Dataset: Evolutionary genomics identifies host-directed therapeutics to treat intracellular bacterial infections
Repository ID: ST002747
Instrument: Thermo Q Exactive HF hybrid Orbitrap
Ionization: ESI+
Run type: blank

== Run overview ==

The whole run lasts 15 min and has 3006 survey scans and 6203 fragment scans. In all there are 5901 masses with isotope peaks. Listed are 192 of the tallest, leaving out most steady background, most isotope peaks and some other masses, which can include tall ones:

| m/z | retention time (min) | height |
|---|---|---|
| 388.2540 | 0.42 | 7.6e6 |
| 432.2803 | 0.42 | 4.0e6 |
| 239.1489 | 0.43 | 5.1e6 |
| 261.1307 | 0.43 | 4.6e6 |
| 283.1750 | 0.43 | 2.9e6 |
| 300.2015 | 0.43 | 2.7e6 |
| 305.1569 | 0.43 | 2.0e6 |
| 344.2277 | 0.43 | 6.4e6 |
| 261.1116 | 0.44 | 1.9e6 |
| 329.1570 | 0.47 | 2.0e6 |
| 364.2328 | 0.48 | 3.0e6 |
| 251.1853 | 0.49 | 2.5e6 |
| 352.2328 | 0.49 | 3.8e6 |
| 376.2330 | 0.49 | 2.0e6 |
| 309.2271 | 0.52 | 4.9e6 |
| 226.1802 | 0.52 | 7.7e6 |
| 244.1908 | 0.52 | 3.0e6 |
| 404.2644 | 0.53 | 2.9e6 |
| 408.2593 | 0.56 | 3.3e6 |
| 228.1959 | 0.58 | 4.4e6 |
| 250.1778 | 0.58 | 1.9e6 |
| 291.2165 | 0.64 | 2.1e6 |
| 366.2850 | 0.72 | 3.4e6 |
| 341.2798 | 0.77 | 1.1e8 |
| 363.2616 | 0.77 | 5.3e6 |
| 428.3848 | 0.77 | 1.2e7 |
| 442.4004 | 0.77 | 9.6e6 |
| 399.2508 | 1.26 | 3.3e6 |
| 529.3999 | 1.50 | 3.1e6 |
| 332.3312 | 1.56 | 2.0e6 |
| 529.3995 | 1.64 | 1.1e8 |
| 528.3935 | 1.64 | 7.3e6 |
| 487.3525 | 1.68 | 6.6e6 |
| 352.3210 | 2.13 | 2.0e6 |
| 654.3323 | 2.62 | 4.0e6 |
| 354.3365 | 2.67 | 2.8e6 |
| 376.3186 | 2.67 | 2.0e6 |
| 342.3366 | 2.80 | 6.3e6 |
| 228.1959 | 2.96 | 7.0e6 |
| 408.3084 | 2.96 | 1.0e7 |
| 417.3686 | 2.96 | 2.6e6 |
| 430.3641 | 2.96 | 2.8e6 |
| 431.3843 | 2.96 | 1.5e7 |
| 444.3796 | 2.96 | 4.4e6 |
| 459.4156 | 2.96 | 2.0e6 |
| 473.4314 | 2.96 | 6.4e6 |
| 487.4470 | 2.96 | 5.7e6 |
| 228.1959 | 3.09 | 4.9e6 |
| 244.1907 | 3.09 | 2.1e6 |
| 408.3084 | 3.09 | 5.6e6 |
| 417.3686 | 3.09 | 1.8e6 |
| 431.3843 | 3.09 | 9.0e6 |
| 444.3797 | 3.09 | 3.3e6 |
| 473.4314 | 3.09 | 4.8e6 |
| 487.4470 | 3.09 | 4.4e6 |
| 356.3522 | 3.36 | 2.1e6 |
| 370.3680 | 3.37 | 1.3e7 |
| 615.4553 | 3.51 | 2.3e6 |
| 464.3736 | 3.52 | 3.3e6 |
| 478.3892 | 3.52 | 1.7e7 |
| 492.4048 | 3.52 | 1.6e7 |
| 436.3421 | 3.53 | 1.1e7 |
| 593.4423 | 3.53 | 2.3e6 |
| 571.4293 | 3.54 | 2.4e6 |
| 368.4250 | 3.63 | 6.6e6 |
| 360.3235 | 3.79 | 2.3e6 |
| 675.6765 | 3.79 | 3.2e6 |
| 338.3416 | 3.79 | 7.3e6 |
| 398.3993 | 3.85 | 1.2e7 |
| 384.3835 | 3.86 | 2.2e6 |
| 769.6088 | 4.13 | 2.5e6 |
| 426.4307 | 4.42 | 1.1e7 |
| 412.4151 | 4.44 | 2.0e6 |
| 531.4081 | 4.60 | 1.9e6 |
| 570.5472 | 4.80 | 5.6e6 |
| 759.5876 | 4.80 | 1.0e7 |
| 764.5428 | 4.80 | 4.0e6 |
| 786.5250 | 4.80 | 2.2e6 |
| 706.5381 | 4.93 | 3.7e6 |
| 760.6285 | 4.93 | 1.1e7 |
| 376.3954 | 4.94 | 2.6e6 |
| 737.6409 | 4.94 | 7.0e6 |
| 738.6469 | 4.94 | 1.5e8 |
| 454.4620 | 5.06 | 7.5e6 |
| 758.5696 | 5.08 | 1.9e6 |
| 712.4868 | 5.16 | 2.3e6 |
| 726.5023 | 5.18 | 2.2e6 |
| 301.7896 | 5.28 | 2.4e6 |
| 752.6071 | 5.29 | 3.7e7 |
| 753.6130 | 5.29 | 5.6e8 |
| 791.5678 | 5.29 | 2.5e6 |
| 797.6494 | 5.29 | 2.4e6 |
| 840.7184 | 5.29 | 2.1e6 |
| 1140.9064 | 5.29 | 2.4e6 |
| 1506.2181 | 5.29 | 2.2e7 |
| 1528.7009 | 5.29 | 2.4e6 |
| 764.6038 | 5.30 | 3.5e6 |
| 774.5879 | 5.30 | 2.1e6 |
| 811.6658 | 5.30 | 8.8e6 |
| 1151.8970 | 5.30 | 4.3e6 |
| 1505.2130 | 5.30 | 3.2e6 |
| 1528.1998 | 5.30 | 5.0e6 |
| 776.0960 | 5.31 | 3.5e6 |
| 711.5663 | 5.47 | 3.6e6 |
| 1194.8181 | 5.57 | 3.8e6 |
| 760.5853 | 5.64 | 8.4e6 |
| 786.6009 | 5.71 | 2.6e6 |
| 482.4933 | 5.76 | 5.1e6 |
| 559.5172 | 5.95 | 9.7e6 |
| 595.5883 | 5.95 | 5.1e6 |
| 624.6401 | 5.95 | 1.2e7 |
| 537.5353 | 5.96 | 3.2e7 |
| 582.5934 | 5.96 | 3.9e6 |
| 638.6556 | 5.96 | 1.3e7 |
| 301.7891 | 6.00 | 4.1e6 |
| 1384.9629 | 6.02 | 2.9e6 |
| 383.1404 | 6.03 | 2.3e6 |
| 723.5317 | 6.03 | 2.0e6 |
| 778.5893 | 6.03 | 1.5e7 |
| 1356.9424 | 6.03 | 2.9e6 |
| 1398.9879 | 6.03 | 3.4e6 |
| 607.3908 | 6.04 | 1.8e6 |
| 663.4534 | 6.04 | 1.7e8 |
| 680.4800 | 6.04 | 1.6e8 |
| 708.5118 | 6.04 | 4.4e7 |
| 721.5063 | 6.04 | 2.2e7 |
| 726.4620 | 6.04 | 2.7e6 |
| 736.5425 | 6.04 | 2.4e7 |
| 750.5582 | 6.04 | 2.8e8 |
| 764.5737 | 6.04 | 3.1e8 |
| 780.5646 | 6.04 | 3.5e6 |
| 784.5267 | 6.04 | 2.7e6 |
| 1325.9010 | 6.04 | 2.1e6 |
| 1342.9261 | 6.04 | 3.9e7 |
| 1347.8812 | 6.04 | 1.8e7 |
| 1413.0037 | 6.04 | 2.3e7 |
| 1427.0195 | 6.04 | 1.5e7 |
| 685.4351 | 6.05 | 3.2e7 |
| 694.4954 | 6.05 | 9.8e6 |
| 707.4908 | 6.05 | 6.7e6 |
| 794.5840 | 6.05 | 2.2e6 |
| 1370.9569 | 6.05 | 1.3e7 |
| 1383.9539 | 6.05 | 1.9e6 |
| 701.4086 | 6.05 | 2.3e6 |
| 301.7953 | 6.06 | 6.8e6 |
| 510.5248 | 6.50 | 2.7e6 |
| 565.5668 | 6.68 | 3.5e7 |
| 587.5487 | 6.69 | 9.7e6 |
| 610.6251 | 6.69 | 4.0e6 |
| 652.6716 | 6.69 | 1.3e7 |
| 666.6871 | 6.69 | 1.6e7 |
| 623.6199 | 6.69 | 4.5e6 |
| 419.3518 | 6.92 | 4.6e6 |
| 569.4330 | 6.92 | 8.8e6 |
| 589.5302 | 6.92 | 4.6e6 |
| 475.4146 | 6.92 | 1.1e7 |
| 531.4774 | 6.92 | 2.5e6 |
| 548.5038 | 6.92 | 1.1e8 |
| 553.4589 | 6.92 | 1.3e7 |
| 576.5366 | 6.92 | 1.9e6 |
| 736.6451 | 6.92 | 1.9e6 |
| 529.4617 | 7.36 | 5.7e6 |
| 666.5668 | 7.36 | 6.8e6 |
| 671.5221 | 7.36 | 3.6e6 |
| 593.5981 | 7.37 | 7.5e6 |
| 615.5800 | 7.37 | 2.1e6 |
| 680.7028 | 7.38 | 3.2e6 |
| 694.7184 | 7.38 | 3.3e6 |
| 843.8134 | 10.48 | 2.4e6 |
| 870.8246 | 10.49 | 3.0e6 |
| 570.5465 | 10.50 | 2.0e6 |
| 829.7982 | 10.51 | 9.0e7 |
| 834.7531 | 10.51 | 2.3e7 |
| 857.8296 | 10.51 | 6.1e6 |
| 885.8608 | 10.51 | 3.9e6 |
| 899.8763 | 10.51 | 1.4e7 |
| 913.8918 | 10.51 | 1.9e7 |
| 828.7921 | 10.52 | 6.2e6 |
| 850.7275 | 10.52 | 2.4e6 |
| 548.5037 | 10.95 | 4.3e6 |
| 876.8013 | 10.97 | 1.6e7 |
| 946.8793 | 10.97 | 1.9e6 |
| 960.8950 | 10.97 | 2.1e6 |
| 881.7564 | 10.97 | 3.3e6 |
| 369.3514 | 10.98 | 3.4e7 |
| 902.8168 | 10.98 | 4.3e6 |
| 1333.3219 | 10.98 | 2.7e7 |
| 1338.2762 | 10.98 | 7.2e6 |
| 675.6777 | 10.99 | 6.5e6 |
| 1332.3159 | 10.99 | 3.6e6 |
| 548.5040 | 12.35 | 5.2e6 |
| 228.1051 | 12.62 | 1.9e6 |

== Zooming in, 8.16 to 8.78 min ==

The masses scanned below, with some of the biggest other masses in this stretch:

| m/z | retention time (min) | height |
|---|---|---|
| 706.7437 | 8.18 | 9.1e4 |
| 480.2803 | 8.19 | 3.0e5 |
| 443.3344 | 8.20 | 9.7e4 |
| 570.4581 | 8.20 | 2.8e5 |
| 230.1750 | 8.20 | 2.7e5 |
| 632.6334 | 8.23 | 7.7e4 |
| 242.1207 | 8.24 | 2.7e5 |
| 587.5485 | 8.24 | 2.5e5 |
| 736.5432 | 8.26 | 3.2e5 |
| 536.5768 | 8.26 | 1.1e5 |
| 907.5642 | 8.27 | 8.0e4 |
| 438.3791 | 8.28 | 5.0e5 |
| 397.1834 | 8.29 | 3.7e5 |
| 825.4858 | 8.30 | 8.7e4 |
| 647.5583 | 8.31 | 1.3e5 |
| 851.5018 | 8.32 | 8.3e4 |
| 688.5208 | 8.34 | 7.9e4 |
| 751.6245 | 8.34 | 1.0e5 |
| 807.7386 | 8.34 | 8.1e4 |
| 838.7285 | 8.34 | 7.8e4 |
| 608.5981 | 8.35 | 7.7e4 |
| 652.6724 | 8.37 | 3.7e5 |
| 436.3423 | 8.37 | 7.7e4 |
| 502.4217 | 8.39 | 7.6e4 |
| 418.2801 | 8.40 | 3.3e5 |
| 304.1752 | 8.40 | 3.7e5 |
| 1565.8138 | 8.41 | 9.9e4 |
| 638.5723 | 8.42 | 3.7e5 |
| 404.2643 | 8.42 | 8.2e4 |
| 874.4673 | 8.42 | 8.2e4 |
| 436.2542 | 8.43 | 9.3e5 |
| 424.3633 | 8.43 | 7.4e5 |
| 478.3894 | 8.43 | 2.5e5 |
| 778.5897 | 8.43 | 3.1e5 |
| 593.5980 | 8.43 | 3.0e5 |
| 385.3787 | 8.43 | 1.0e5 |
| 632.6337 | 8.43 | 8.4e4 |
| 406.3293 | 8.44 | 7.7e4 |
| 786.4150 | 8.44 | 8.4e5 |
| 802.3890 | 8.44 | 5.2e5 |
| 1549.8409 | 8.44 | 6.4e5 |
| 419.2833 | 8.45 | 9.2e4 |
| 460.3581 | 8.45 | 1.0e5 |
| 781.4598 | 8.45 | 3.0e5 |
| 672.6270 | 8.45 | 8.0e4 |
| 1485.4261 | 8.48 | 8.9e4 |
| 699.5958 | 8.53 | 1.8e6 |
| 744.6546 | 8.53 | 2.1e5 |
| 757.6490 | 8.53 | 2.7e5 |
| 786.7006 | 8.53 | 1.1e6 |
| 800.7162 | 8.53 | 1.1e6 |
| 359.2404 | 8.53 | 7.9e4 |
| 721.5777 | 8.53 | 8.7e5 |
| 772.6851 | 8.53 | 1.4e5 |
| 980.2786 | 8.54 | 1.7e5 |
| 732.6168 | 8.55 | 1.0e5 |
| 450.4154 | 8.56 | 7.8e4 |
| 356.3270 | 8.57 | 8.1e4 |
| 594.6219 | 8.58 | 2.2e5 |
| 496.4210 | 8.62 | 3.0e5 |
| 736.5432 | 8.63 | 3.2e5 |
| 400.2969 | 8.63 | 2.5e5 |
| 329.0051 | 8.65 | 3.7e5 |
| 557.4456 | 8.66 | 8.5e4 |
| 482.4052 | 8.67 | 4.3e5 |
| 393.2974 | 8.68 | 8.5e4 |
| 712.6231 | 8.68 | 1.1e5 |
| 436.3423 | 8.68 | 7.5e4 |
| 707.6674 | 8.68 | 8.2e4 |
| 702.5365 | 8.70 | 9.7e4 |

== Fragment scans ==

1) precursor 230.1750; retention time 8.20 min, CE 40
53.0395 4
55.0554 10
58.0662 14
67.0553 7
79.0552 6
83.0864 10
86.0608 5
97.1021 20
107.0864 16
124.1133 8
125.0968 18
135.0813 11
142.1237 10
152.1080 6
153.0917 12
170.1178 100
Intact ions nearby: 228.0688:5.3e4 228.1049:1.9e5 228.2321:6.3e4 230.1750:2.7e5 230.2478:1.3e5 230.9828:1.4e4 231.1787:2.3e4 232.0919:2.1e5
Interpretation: C12H24NO3+; most likely C12H23NO3 as [M+H]+. No structure assigned.
Annotated peaks: 53.0395: C4H5+ loss of C8H19NO3 | 55.0554: C4H7+ loss of C8H17NO3 | 58.0662: C3H8N+ loss of C9H16O3 | 67.0553: C5H7+ loss of C7H17NO3 | 79.0552: C6H7+ | 83.0864: C6H11+ loss of C6H13NO3 | 86.0608: C4H8NO+ loss of C8H16O2 | 97.1021: C7H13+ loss of C5H11NO3 | 107.0864: C8H11+ | 124.1133: C8H14N+ loss of C4H10O3 | 125.0968: C8H13O+ loss of C4H11NO2 | 135.0813: C9H11O+ | 142.1237: C8H16NO+ loss of C4H8O2 | 152.1080: C9H14NO+ | 153.0917: C9H13O2+ | 170.1178: C9H16NO2+ loss of C3H8O

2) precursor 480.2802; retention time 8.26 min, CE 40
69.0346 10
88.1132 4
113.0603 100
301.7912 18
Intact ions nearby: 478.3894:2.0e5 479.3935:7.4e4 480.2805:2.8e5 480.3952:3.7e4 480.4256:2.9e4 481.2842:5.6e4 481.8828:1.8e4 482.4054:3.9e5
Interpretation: [M+NH4]+ of C22H38O10; best candidate, uncertain: C=C(C)C(=O)OCCOCCOCCOCCOCCOCCOCCOC(=O)C(=C)C.
Possible structures for C22H38O10 [M+NH4]+ (probability): C=C(C)C(=O)OCCOCCOCCOCCOCCOCCOCCOC(=O)C(=C)C (0.55) | something else (0.45)
Annotated peaks: 69.0346: C4H5O+ | 113.0603: C6H9O2+

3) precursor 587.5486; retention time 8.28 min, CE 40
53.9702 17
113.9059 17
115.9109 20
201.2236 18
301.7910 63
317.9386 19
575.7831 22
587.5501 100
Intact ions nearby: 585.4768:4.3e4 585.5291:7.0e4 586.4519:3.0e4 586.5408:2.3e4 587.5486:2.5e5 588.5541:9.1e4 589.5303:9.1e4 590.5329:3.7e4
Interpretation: Reads as inorganic or metal-containing ion.

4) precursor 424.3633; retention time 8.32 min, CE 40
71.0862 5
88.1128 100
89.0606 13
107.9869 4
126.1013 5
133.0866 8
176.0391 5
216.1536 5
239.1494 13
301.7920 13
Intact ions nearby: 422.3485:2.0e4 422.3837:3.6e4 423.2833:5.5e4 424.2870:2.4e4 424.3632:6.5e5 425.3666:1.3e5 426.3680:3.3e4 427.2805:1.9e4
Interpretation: Ion formula probably C22H50NO6+.
Annotated peaks: 71.0862: C5H11+

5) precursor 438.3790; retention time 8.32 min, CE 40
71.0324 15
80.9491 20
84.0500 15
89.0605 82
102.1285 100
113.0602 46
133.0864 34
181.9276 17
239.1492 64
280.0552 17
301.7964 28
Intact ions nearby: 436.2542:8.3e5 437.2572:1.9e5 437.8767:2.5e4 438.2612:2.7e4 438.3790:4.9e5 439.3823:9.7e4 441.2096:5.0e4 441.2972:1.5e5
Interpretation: Ion formula probably C23H52NO6+. This spectrum alone may not be enough to confirm it.
Annotated peaks: 113.0602: C6H9O2+

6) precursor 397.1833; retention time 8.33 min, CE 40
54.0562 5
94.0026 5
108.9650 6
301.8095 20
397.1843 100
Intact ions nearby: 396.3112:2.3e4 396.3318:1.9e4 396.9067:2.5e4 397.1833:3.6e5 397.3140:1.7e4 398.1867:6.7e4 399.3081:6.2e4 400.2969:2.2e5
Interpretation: Composition C18H30NaO8+; not identified further. This ion alone may not settle the call.

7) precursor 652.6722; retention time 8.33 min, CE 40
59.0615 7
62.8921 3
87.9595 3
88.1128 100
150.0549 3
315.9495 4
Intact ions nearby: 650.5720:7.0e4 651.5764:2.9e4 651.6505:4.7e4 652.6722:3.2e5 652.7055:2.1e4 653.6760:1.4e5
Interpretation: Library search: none. Tentative formulas, best first: C41H86N3O2+ 0.20. Fragments with one fitting formula: 88.1128 C5H14N+.

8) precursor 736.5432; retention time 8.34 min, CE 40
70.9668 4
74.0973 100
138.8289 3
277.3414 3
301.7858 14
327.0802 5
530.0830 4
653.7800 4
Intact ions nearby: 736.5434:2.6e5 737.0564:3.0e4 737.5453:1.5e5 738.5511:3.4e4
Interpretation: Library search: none. Tentative formulas, best first: C46H75NO4P+ 0.25. Fragments with one fitting formula: 74.0973 C4H12N+.

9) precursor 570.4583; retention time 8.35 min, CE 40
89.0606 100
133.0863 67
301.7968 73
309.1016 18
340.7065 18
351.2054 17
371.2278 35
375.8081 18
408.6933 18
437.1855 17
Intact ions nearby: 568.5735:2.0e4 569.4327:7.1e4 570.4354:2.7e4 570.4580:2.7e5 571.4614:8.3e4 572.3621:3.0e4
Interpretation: Composition C29H64NO9+; not identified further. This scan alone may not settle the call.

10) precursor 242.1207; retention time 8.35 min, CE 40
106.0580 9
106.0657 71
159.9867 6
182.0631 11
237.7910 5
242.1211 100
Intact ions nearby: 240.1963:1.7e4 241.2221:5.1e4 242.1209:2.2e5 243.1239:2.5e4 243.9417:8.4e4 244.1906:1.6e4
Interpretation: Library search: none. Tentative formulas, best first: C12H20NO2S+ 0.20. Fragments with one fitting formula: 106.0657 C7H8N+.

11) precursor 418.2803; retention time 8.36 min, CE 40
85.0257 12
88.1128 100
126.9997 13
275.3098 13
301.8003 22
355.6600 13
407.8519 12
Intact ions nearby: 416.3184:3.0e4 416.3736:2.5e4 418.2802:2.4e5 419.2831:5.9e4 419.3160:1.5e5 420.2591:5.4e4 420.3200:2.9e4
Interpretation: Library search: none. Tentative formulas, best first: C21H40NO7+ 0.17. Fragments with one fitting formula: 88.1128 C5H14N+.

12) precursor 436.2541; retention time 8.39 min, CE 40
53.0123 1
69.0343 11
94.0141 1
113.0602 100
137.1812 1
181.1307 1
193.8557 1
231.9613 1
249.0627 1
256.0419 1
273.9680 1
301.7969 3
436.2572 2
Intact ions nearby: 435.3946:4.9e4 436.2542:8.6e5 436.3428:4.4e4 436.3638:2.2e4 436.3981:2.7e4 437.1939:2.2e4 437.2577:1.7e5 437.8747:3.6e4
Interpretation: C20H38NO9+; most likely C20H34O9 as [M+NH4]+. No structure assigned. Class: Carboxylic acids and derivatives.
Possible structures for C20H34O9 [M+NH4]+ (probability): C=C(C)C(=O)OCCOCCOCCOCCOCCOCCOC(=O)C(=C)C (0.56) | something else (0.44)
Annotated peaks: 69.0343: C4H5O+ | 113.0602: C6H9O2+ | 436.2572: precursor

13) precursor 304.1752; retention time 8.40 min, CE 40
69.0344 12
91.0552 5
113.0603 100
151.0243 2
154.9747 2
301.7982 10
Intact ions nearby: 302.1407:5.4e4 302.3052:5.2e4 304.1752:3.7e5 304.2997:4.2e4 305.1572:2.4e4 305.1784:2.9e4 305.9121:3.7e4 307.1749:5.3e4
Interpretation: [M+NH4]+ of C14H22O6, probably C=C(C)C(=O)OCCOCCOCCOC(=O)C(=C)C.
Possible structures for C14H22O6 [M+NH4]+ (probability): C=C(C)C(=O)OCCOCCOCCOC(=O)C(=C)C (0.74) | something else (0.26)
Annotated peaks: 69.0344: C4H5O+ (*C(=O)C(=C)C) | 91.0552: C7H7+ | 113.0603: C6H9O2+ (*CCOC(=O)C(=C)C)

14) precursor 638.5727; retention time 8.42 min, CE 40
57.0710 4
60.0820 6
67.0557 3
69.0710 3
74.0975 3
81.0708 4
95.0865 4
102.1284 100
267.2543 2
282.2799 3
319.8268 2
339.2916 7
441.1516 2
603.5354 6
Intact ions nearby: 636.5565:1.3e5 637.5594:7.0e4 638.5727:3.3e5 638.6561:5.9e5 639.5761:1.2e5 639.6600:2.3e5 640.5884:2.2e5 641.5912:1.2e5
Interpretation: Composition C39H76NO5+; not identified further. Class: Glycerolipids.
Annotated peaks: 81.0708: C6H9+ | 95.0865: C7H11+ | 339.2916: C21H39O3+

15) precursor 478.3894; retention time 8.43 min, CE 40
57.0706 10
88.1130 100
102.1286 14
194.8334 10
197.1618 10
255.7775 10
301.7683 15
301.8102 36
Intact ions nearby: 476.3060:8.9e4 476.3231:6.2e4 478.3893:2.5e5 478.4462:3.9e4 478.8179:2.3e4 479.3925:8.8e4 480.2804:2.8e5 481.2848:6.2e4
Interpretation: Ion formula probably C29H52NO4+. This scan alone may not settle the call.
Annotated peaks: 57.0706: C4H9+ | 88.1130: C5H14N+ | 102.1286: C6H16N+

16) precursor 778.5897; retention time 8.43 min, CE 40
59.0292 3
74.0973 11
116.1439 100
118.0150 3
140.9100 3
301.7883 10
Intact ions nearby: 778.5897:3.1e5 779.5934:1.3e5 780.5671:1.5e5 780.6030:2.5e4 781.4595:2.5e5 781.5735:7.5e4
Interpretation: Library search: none. No confident formula. Fragments with one fitting formula: 116.1439 C7H18N+, 74.0973 C4H12N+.

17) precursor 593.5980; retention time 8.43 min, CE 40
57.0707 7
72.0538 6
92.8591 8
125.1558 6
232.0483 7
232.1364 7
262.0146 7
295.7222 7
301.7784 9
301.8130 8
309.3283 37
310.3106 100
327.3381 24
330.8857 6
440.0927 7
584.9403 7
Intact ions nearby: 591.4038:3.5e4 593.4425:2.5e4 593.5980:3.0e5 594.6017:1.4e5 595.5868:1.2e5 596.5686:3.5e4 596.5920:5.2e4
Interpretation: Composition C38H77N2O2+; not identified further. This scan alone may not settle the call.

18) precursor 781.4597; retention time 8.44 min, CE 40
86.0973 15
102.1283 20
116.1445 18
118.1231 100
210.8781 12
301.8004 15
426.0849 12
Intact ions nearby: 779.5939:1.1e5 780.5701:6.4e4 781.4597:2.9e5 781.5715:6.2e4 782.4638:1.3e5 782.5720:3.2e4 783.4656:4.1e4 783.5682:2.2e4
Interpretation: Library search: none. No confident formula. Fragments with one fitting formula: 118.1231 C6H16NO+, 116.1445 C7H18N+, 102.1283 C6H16N+, 86.0973 C5H12N+.

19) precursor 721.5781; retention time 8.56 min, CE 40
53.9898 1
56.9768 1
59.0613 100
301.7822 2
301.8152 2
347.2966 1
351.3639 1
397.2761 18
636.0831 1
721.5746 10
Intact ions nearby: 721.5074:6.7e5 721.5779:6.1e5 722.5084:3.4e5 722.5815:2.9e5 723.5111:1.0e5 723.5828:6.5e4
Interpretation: Ion formula probably C42H82NaO5S+. This ion alone may not settle the call. Some main peaks are unassigned, so the spectrum may be mixed. The spectrum may be mixed.

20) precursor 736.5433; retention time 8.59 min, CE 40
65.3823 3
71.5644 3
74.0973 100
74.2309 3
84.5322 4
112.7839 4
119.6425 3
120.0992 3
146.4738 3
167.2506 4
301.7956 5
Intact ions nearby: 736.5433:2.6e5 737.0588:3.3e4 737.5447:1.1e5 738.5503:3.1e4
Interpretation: Ion formula probably C51H71NNaO+. This scan alone may not settle the call.
Annotated peaks: 74.0973: C4H12N+

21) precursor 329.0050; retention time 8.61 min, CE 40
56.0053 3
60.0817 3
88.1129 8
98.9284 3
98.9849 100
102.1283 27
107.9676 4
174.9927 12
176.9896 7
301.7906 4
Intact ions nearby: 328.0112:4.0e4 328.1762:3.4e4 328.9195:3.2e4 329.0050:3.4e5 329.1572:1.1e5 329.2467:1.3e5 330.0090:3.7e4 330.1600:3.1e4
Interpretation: [M+H]+ of C9H18Cl3O4P; a weak lead is Tris(1-chloro-2-propyl)phosphate, CC(CCl)OP(=O)(OC(C)CCl)OC(C)CCl or something close to it. Class: Organic phosphoric acids and derivatives. The selected precursor is its M+2 isotope peak.

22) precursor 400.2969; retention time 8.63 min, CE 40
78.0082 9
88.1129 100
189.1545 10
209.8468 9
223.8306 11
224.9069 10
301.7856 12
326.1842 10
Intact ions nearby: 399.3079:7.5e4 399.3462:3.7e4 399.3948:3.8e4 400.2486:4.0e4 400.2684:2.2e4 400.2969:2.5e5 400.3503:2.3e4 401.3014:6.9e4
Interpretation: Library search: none. Tentative formulas, best first: C22H43NO3P+ 0.10. Fragments with one fitting formula: 88.1129 C5H14N+.

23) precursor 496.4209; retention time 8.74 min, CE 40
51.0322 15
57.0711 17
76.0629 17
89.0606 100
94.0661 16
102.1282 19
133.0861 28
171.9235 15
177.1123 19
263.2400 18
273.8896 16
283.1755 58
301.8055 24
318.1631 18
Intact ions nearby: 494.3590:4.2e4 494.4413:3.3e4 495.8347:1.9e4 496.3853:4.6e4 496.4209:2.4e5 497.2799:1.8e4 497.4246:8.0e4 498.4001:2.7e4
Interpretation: C26H58NO7+; most likely C26H54O7 as [M+NH4]+. No structure assigned. This scan alone may not settle the call.
Possible structures for C26H54O7 [M+NH4]+ (probability): 3,6,9,12,15,18-Hexaoxadotriacontan-1-ol, CCCCCCCCCCCCCCOCCOCCOCCOCCOCCOCCO (0.34) | something else (0.66)
Annotated peaks: 57.0711: C4H9+

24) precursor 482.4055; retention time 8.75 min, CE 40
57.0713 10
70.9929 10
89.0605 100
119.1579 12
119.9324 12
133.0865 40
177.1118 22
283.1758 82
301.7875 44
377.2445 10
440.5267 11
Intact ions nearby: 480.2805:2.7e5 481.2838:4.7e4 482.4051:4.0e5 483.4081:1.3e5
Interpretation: Composition C25H56NO7+; not identified further. This scan alone may not settle the call.

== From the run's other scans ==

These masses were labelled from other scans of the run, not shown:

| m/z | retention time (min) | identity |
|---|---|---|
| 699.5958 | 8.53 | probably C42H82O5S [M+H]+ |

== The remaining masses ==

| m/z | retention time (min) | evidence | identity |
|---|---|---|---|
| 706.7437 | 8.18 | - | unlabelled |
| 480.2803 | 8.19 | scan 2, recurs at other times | tentatively C=C(C)C(=O)OCCOCCOCCOCCOCCOCCOCCOC(=O)C(=C)C, C22H38O10 [M+NH4]+, usually a lab contaminant (perhaps background, or a peak's tail) |
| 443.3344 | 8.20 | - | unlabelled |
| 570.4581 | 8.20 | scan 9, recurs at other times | probably C29H64NO9+ (perhaps background, or a peak's tail) |
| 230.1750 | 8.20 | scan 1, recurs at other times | probably C12H23NO3 [M+H]+ (perhaps background, or a peak's tail) |
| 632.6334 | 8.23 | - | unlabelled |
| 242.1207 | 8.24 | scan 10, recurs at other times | unlabelled (perhaps background, or a peak's tail) |
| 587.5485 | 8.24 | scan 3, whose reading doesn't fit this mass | unlabelled |
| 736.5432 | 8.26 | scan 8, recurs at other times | unlabelled (perhaps background, or a peak's tail) |
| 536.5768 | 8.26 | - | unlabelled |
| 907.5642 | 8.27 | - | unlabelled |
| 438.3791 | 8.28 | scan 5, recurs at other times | tentatively C23H52NO6+ (perhaps background, or a peak's tail) |
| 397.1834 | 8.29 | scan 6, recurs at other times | probably C18H30NaO8+ (perhaps background, or a peak's tail) |
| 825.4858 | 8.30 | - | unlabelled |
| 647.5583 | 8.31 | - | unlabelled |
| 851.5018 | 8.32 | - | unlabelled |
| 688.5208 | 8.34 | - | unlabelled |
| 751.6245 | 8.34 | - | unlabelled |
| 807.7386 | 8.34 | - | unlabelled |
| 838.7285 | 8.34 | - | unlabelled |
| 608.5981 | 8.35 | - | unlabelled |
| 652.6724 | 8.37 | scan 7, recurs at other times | unlabelled (perhaps background, or a peak's tail) |
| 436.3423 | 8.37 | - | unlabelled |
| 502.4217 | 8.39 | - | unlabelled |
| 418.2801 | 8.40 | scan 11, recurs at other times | unlabelled (perhaps background, or a peak's tail) |
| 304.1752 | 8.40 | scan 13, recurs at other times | likely C=C(C)C(=O)OCCOCCOCCOC(=O)C(=C)C, C14H22O6 [M+NH4]+, usually a lab contaminant (perhaps background, or a peak's tail) |
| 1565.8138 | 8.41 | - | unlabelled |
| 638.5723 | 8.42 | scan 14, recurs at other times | C39H76NO5+ (perhaps background, or a peak's tail) |
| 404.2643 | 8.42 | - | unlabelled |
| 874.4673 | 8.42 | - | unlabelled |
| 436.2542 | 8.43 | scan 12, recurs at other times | probably C20H34O9 [M+NH4]+ (perhaps background, or a peak's tail) |
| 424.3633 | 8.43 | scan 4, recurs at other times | tentatively C22H50NO6+ (perhaps background, or a peak's tail) |
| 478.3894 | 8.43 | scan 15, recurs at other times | tentatively C29H52NO4+ (perhaps background, or a peak's tail) |
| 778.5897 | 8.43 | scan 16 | unlabelled |
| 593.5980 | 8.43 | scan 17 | probably C38H77N2O2+ |
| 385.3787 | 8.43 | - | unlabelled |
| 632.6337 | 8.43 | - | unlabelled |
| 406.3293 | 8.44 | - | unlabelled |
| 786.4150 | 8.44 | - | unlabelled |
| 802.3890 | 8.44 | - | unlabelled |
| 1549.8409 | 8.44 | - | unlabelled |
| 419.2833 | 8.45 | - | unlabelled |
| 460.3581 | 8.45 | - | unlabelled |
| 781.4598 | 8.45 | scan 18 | unlabelled |
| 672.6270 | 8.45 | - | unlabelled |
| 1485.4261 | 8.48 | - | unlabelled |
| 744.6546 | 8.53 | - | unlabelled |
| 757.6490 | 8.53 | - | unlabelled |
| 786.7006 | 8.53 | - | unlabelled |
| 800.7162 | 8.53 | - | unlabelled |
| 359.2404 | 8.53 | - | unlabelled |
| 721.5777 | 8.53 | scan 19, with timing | probably [M+Na]+ of the molecule that gives 699.5958 (C42H82O5S) |
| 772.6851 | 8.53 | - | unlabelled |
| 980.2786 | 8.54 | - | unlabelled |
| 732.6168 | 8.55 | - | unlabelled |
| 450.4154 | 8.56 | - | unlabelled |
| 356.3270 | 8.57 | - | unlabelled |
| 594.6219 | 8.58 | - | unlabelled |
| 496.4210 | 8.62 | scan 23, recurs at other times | probably C26H54O7 [M+NH4]+ (perhaps background, or a peak's tail) |
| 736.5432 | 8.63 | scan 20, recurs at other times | tentatively C51H71NNaO+ (perhaps background, or a peak's tail) |
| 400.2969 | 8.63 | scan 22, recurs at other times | unlabelled (perhaps background, or a peak's tail) |
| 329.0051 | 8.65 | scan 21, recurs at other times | perhaps an isotope peak of C9H19Cl3O4P+ (perhaps background, or a peak's tail) |
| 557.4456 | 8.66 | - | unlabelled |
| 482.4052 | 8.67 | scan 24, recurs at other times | probably C25H56NO7+ (perhaps background, or a peak's tail) |
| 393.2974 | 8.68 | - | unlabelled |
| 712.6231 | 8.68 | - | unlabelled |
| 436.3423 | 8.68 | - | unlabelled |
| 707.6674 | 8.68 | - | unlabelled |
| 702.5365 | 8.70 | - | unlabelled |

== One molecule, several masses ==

- At 8.53 min, 2 masses probably come from one molecule, C42H82O5S: 699.5958 [M+H]+ and 721.5777 [M+Na]+.